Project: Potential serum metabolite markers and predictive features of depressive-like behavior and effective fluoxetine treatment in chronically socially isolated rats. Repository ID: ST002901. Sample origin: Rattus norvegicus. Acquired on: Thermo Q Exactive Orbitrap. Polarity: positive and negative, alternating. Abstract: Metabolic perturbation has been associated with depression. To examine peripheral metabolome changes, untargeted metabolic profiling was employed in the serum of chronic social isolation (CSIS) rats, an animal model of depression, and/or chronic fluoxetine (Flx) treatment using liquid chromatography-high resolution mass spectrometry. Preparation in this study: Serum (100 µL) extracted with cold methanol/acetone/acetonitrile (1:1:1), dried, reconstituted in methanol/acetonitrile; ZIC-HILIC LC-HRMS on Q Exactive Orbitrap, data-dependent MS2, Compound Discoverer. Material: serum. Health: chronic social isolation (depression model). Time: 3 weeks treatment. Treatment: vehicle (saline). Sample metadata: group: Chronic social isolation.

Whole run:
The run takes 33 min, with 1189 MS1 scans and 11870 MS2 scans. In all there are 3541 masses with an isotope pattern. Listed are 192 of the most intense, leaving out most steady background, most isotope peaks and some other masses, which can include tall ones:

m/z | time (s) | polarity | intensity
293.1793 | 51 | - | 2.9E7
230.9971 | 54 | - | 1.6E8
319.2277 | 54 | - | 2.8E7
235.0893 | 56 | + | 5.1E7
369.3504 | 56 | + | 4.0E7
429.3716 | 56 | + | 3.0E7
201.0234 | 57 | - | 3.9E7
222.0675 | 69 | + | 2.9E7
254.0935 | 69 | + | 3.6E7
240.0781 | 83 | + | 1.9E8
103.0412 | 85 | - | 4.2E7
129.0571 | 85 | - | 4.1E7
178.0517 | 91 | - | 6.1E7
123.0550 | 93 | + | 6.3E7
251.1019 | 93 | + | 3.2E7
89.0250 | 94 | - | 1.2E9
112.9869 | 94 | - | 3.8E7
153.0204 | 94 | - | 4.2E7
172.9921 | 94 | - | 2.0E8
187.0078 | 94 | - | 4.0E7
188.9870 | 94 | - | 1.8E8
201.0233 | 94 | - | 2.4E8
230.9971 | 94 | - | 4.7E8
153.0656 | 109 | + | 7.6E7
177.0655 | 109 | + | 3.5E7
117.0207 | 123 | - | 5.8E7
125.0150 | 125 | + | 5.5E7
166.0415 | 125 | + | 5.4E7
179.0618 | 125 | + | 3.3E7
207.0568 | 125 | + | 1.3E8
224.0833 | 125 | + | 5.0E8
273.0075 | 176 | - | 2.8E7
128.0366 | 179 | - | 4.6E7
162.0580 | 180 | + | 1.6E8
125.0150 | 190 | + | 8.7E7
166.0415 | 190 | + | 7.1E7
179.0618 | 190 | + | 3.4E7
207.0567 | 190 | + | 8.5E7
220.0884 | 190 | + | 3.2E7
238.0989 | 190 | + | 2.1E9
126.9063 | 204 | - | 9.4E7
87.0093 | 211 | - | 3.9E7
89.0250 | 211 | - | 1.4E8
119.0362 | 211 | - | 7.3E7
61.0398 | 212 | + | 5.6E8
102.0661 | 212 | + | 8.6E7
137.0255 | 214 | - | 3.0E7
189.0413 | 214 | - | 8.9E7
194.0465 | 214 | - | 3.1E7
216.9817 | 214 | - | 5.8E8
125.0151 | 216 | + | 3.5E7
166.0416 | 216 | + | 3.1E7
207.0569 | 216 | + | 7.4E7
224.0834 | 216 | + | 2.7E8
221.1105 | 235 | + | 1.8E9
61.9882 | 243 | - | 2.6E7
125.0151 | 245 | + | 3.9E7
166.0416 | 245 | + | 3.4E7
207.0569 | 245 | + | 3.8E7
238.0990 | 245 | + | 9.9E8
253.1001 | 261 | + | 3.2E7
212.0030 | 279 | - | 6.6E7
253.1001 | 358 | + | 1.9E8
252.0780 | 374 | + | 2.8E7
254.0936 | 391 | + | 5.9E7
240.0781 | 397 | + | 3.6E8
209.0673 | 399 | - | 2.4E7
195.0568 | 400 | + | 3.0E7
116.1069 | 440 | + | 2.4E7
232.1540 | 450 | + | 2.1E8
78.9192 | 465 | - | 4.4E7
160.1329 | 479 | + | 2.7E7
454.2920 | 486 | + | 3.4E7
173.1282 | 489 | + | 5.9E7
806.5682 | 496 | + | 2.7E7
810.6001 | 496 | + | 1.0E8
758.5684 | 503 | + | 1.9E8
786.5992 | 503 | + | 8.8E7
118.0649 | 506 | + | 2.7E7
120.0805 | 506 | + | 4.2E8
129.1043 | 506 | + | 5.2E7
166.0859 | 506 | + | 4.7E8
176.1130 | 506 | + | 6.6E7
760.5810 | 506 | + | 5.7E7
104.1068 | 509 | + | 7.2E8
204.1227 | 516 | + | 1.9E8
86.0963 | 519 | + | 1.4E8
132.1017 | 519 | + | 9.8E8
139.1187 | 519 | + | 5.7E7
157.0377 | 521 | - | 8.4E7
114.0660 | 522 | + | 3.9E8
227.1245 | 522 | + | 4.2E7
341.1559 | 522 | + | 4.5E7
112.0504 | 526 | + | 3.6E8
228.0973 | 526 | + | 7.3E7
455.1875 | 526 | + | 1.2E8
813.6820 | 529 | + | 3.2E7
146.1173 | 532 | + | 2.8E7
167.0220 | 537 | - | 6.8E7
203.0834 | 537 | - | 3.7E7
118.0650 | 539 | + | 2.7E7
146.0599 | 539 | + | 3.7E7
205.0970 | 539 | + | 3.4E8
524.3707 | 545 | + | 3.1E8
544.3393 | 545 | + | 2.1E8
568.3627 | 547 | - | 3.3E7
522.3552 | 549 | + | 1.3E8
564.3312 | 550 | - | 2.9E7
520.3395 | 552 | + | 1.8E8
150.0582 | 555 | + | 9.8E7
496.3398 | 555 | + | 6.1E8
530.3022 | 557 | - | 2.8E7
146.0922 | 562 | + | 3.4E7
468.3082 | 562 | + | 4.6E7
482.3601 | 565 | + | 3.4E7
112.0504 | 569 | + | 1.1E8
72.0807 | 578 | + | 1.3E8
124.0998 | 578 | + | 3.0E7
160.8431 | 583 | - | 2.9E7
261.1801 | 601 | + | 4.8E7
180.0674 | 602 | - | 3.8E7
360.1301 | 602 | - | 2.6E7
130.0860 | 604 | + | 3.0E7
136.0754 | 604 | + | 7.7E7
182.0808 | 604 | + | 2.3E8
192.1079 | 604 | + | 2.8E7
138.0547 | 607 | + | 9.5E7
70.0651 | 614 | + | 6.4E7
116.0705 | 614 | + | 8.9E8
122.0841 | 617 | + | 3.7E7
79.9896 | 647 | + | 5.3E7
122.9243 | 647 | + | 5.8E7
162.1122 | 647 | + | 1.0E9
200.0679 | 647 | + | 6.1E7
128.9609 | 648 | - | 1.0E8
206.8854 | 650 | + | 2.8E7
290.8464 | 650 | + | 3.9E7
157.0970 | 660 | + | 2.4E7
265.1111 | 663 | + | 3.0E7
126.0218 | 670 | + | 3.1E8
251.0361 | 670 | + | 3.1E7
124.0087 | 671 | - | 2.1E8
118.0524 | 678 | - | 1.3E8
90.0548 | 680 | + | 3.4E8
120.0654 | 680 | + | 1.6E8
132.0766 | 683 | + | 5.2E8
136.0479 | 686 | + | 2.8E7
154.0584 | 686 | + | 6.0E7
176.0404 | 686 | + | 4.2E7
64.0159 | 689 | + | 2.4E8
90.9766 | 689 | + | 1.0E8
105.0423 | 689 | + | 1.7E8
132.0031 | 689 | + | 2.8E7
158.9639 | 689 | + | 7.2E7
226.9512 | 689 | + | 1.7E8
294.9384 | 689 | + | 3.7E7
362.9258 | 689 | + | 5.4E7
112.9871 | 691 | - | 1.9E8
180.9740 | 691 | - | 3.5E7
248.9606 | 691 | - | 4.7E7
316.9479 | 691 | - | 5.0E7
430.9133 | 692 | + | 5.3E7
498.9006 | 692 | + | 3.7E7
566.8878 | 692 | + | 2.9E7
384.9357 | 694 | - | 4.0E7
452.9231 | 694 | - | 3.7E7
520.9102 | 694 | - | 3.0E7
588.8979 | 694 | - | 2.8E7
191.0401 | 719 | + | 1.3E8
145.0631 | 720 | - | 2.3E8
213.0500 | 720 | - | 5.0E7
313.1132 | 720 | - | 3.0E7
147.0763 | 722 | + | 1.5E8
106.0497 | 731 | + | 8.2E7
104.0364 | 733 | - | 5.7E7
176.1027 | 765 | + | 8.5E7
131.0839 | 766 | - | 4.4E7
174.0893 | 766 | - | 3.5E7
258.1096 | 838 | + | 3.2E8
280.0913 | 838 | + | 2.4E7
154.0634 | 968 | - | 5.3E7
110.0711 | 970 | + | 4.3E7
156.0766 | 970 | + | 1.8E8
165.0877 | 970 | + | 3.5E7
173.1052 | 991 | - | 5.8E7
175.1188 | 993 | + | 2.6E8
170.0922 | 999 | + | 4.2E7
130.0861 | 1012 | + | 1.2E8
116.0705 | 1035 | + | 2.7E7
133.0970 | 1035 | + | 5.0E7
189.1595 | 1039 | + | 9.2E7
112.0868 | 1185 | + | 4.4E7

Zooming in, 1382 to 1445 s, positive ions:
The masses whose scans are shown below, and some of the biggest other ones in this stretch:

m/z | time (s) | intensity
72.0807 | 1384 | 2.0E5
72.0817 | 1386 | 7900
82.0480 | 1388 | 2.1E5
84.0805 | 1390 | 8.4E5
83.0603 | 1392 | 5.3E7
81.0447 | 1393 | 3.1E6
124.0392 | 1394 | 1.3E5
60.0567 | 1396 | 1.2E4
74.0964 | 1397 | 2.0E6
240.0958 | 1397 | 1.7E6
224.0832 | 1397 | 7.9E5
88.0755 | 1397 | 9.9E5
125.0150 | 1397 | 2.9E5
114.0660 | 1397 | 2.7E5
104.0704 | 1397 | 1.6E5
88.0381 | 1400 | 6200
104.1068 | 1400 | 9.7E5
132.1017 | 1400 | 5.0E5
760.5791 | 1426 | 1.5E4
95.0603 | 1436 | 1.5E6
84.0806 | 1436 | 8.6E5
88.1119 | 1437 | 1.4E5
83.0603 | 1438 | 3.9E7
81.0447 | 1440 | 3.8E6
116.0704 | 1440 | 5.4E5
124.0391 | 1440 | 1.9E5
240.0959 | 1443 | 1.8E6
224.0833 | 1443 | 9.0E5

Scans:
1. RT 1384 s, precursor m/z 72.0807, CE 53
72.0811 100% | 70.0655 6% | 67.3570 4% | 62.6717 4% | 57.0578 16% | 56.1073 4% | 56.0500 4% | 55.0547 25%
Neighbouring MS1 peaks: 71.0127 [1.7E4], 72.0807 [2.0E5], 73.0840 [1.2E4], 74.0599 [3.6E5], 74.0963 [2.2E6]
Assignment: Ion formula C4H10N+; adduct and structure open. Estimated probability 1.00.
Fragment ions: 55.0547 = C4H7+ (loss of NH3); 56.0500 = C3H6N+ (loss of CH4); 72.0811 = C4H10N+ (precursor)

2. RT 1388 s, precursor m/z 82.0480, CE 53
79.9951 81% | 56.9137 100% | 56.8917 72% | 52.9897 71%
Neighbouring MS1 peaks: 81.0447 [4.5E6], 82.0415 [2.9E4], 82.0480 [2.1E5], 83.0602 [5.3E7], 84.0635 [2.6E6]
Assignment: Ion formula C4H5N2+; adduct and structure open. The selected precursor is its M+1 isotope peak.

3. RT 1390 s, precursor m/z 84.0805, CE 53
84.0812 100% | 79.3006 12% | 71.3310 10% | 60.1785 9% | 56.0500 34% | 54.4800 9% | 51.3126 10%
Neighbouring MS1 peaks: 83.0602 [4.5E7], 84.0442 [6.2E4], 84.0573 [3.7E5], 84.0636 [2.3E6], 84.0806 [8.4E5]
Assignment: Ion formula C5H10N+; adduct and structure open. This scan alone may not settle the call. The spectrum may be mixed.

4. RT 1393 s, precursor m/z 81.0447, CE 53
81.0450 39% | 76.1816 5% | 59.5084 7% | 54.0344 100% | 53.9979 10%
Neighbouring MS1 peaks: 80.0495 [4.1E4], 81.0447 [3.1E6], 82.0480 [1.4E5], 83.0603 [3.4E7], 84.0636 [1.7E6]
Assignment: C4H5N2+; most likely C4H4N2 as [M+H]+. No structure assigned. Estimated probability 0.88.
Fragment ions: 54.0344 = C3H4N+ (loss of HCN); 81.0450 = C4H5N2+ (precursor)
Chance of each structure for C4H4N2 [M+H]+: Pyrimidine, c1cncnc1: 29%; Pyridazine, c1ccnnc1: 7%; Pyrazine, c1cnccn1: 7%; other: 57%

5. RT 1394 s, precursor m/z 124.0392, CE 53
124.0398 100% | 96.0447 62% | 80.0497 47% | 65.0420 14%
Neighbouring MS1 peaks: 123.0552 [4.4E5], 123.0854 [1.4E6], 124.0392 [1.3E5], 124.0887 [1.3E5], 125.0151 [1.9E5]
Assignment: C6H6NO2+; most likely C6H5NO2 as [M+H]+. No structure assigned. Estimated probability 0.77. The spectrum may be mixed.
Fragment ions: 80.0497 = C5H6N+ (loss of CO2); 96.0447 = C5H6NO+ (loss of CO); 124.0398 = C6H6NO2+ (precursor)
Chance of each structure for C6H5NO2 [M+H]+: nicotinic acid, O=C(O)c1cccnc1: 48%; Isonicotinic acid, O=C(O)c1ccncc1: 20%; Picolinic acid, O=C(O)c1ccccn1: 4%; other: 28%

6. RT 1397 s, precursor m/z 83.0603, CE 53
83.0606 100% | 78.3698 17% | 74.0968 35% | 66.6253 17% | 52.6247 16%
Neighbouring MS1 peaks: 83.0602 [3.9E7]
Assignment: Ion formula probably C4H7N2+. This scan alone may not settle the call.

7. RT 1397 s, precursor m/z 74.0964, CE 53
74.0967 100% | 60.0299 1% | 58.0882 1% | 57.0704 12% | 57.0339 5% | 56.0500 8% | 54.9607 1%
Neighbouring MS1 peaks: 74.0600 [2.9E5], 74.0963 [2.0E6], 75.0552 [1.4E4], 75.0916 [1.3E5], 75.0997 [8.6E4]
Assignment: Ion formula C4H12N+; adduct and structure open.

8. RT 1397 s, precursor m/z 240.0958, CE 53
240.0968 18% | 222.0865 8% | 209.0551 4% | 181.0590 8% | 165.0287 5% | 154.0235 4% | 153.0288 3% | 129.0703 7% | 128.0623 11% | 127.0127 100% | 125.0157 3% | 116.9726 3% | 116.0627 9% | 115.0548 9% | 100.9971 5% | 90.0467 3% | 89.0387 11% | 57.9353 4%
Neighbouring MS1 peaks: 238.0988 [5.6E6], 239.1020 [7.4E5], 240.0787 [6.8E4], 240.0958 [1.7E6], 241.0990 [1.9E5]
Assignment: Ion formula C13H17ClNO+; adduct and structure open. The selected precursor is its M+2 isotope peak.

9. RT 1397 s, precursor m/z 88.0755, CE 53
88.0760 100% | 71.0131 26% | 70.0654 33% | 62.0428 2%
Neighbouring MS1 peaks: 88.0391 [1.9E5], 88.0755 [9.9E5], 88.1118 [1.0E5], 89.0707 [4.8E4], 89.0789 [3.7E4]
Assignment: C4H10NO+; most likely C4H9NO as [M+H]+. No structure assigned. Estimated probability 0.79.
Fragment ions: 70.0654 = C4H8N+ (loss of H2O); 88.0760 = C4H10NO+ (precursor)
Chance of each structure for C4H9NO [M+H]+: 2-(1-Aziridinyl)ethanol, OCCN1CC1: 31%; 2-aminobut-3-en-2-ol, C=CC(C)(N)O: 7%; (1-methylaziridin-2-yl)methanol, CN1CC1CO: 5%; other: 57%

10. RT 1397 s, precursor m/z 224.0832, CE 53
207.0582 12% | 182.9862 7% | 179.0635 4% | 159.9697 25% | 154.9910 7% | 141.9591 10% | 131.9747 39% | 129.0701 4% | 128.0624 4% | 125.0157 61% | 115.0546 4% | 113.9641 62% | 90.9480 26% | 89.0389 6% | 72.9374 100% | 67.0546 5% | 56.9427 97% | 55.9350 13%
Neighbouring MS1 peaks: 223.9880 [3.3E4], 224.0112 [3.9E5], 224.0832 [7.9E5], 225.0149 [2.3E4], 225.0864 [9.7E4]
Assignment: Neutral losses: NH3 to 207.0582.

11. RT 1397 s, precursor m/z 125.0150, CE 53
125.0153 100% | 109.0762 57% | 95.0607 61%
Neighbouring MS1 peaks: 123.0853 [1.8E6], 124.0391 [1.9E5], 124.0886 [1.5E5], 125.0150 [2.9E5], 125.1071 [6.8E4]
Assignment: Ion formula C7H6Cl+; adduct and structure open. This scan alone may not settle the call.

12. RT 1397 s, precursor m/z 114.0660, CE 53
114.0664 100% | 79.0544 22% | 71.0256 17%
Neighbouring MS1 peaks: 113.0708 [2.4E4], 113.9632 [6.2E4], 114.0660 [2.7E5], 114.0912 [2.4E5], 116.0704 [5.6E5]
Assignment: Ion formula probably C4H8N3O+. This scan alone may not settle the call. The spectrum may be mixed.

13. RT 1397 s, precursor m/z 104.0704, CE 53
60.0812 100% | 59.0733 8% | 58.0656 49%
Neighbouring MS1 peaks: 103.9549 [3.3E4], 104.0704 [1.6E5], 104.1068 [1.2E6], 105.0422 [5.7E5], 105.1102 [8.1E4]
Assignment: C4H10NO2+; most likely C4H9NO2 as [M+H]+. No structure assigned. Estimated probability 0.74. The spectrum may be mixed.
Fragment ions: 58.0656 = C3H8N+ (loss of CH2O2); 60.0812 = C3H10N+ (loss of CO2)

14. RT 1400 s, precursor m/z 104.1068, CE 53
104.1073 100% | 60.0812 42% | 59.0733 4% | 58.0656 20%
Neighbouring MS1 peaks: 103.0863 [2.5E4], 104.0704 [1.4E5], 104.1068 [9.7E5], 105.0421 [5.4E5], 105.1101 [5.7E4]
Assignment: Tentatively Choline, C[N+](C)(C)CCO (C5H14NO, [M]+). Estimated probability 0.67. Likely class: Organonitrogen compounds.
Fragment ions: 58.0656 = C3H8N+ (loss of C2H6O); 60.0812 = C3H10N+ (loss of C2H4O); 104.1073 = C5H14NO+ (precursor)
Chance of each structure for C5H14NO [M]+: Choline, C[N+](C)(C)CCO: 67%; other: 33%

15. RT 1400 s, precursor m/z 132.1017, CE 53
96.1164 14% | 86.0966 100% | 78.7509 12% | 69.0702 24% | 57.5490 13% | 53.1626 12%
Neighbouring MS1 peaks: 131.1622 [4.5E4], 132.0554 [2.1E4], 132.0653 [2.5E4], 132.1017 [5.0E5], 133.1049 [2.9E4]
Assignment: C6H14NO2+; most likely C6H13NO2 as [M+H]+. No structure assigned. Estimated probability 0.79. Likely class: Carboxylic acids and derivatives.
Fragment ions: 69.0702 = C5H9+ (loss of CH5NO2); 86.0966 = C5H12N+ (loss of CH2O2)

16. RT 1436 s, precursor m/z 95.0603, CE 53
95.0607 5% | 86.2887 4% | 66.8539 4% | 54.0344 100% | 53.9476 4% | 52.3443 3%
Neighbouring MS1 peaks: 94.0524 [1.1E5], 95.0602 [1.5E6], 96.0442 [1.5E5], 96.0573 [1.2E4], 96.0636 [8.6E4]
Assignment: Ion formula C5H7N2+; adduct and structure open. Estimated probability 0.99.
Fragment ions: 54.0344 = C3H4N+ (loss of C2H3N); 95.0607 = C5H7N2+ (precursor)

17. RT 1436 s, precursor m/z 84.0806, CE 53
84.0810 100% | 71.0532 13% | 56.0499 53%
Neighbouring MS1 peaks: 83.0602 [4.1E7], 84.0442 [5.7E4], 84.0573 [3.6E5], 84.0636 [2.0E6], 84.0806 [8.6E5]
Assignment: Ion formula C5H10N+; adduct and structure open. This scan alone may not settle the call. Estimated probability 0.98. The spectrum may be mixed.
Fragment ions: 56.0499 = C3H6N+ (loss of C2H4); 84.0810 = C5H10N+ (precursor)
Chance of each structure for C5H9N [M+H]+: Pentanenitrile, CCCCC#N: 14%; 2-Methylbutyronitrile, CCC(C)C#N: 5%; other: 81%

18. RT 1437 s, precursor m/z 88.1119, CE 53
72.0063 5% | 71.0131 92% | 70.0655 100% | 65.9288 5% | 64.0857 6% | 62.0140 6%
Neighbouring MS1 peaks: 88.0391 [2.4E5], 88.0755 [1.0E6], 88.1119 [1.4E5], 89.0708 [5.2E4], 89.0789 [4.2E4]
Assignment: Ion formula C5H14N+; adduct and structure open. The spectrum may be mixed.

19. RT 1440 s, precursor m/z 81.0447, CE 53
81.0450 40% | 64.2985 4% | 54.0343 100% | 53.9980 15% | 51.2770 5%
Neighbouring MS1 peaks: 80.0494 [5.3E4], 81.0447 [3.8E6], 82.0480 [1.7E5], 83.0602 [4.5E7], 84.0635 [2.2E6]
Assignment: C4H5N2+; most likely C4H4N2 as [M+H]+. No structure assigned. Estimated probability 0.88.
Fragment ions: 54.0343 = C3H4N+ (loss of HCN); 81.0450 = C4H5N2+ (precursor)
Chance of each structure for C4H4N2 [M+H]+: Pyrimidine, c1cncnc1: 29%; Pyridazine, c1ccnnc1: 7%; Pyrazine, c1cnccn1: 7%; other: 57%

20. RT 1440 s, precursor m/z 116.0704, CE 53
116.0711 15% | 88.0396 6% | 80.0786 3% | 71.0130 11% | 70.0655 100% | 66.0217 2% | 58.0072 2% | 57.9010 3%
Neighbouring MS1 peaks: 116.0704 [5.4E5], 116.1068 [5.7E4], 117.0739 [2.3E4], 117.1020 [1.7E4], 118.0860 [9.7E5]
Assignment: Tentatively Proline, O=C(O)C1CCCN1 (C5H9NO2, [M+H]+). Estimated probability 0.58. Likely class: Carboxylic acids and derivatives.
Fragment ions: 70.0655 = C4H8N+ (loss of CH2O2); 71.0130 = C3H3O2+ (loss of C2H7N); 88.0396 = C3H6NO2+ (loss of C2H4); 116.0711 = C5H10NO2+ (precursor)
Chance of each structure for C5H9NO2 [M+H]+: Proline, O=C(O)C1CCCN1: 58%; other: 42%

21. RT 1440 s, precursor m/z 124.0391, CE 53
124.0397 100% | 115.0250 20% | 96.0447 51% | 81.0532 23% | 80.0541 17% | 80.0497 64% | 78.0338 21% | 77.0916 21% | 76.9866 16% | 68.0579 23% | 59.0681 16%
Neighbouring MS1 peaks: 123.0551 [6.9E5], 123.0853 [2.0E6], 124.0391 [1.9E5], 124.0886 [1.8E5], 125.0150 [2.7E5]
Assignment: Tentatively nicotinic acid, O=C(O)c1cccnc1 (C6H5NO2, [M+H]+). The spectrum may be mixed.

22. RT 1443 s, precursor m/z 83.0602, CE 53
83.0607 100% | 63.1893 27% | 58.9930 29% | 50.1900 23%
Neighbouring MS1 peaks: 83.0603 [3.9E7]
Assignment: Ion formula C4H7N2+; adduct and structure open. This scan alone may not settle the call.

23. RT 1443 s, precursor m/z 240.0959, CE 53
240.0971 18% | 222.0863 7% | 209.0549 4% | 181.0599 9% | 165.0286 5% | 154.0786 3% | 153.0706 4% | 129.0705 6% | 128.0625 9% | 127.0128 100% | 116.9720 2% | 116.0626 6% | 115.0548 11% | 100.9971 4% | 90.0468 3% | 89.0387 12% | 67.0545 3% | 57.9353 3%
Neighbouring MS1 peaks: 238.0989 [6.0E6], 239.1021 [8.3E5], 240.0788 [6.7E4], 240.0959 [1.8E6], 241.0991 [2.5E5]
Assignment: Ion formula C13H17ClNO+; adduct and structure open. The selected precursor is its M+2 isotope peak.

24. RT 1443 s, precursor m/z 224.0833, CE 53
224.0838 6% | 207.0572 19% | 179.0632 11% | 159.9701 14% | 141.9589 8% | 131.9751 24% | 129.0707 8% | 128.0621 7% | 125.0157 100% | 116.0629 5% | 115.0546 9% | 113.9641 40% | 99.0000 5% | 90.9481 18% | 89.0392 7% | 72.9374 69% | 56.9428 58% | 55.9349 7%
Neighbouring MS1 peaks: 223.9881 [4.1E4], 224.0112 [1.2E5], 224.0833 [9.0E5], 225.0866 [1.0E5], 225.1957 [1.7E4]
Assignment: Ion formula C12H15ClNO+; adduct and structure open. Some main peaks are unassigned, so the spectrum may be mixed.

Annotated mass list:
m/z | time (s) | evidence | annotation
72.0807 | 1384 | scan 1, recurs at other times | C4H10N+ (perhaps background, or a peak's tail)
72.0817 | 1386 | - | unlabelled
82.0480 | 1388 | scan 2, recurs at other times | perhaps an isotope peak of C4H5N2+ (perhaps background, or a peak's tail)
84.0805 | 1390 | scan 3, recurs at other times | probably C5H10N+ (the spectrum may be mixed) (perhaps background, or a peak's tail)
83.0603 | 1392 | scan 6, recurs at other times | tentatively C4H7N2+ (perhaps background, or a peak's tail)
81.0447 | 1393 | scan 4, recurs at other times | probably C4H4N2 [M+H]+ (perhaps background, or a peak's tail)
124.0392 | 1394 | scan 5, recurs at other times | probably C6H5NO2 [M+H]+ (the spectrum may be mixed) (perhaps background, or a peak's tail)
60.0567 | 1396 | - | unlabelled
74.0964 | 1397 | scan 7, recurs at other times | probably C4H12N+ (perhaps background, or a peak's tail)
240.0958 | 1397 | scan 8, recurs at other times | perhaps an isotope peak of C13H17ClNO+ (perhaps background, or a peak's tail)
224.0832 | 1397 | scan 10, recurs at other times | unlabelled (perhaps background, or a peak's tail)
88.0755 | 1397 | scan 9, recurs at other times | probably C4H9NO [M+H]+ (perhaps background, or a peak's tail)
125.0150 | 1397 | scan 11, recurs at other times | probably C7H6Cl+ (perhaps background, or a peak's tail)
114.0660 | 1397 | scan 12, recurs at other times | tentatively C4H8N3O+ (the spectrum may be mixed) (perhaps background, or a peak's tail)
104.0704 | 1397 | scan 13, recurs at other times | probably C4H9NO2 [M+H]+ (the spectrum may be mixed) (perhaps background, or a peak's tail)
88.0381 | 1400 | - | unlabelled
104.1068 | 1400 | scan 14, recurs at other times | tentatively Choline, C5H14NO [M]+ (perhaps background, or a peak's tail)
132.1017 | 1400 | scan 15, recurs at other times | probably C6H13NO2 [M+H]+ (perhaps background, or a peak's tail)
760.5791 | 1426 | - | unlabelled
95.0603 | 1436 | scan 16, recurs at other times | C5H7N2+ (perhaps background, or a peak's tail)
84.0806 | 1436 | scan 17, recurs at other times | probably C5H10N+ (the spectrum may be mixed) (perhaps background, or a peak's tail)
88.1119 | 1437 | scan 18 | probably C5H14N+ (the spectrum may be mixed)
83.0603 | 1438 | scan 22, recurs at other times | probably C4H7N2+ (perhaps background, or a peak's tail)
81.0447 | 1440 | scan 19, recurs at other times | probably C4H4N2 [M+H]+ (perhaps background, or a peak's tail)
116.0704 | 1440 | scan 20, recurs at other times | tentatively Proline, C5H9NO2 [M+H]+ (perhaps background, or a peak's tail)
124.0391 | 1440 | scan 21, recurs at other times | tentatively nicotinic acid, C6H5NO2 [M+H]+ (the spectrum may be mixed) (perhaps background, or a peak's tail)
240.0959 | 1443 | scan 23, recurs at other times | perhaps an isotope peak of C13H17ClNO+ (perhaps background, or a peak's tail)
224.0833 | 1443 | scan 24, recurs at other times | probably C12H15ClNO+ (the spectrum may be mixed) (perhaps background, or a peak's tail)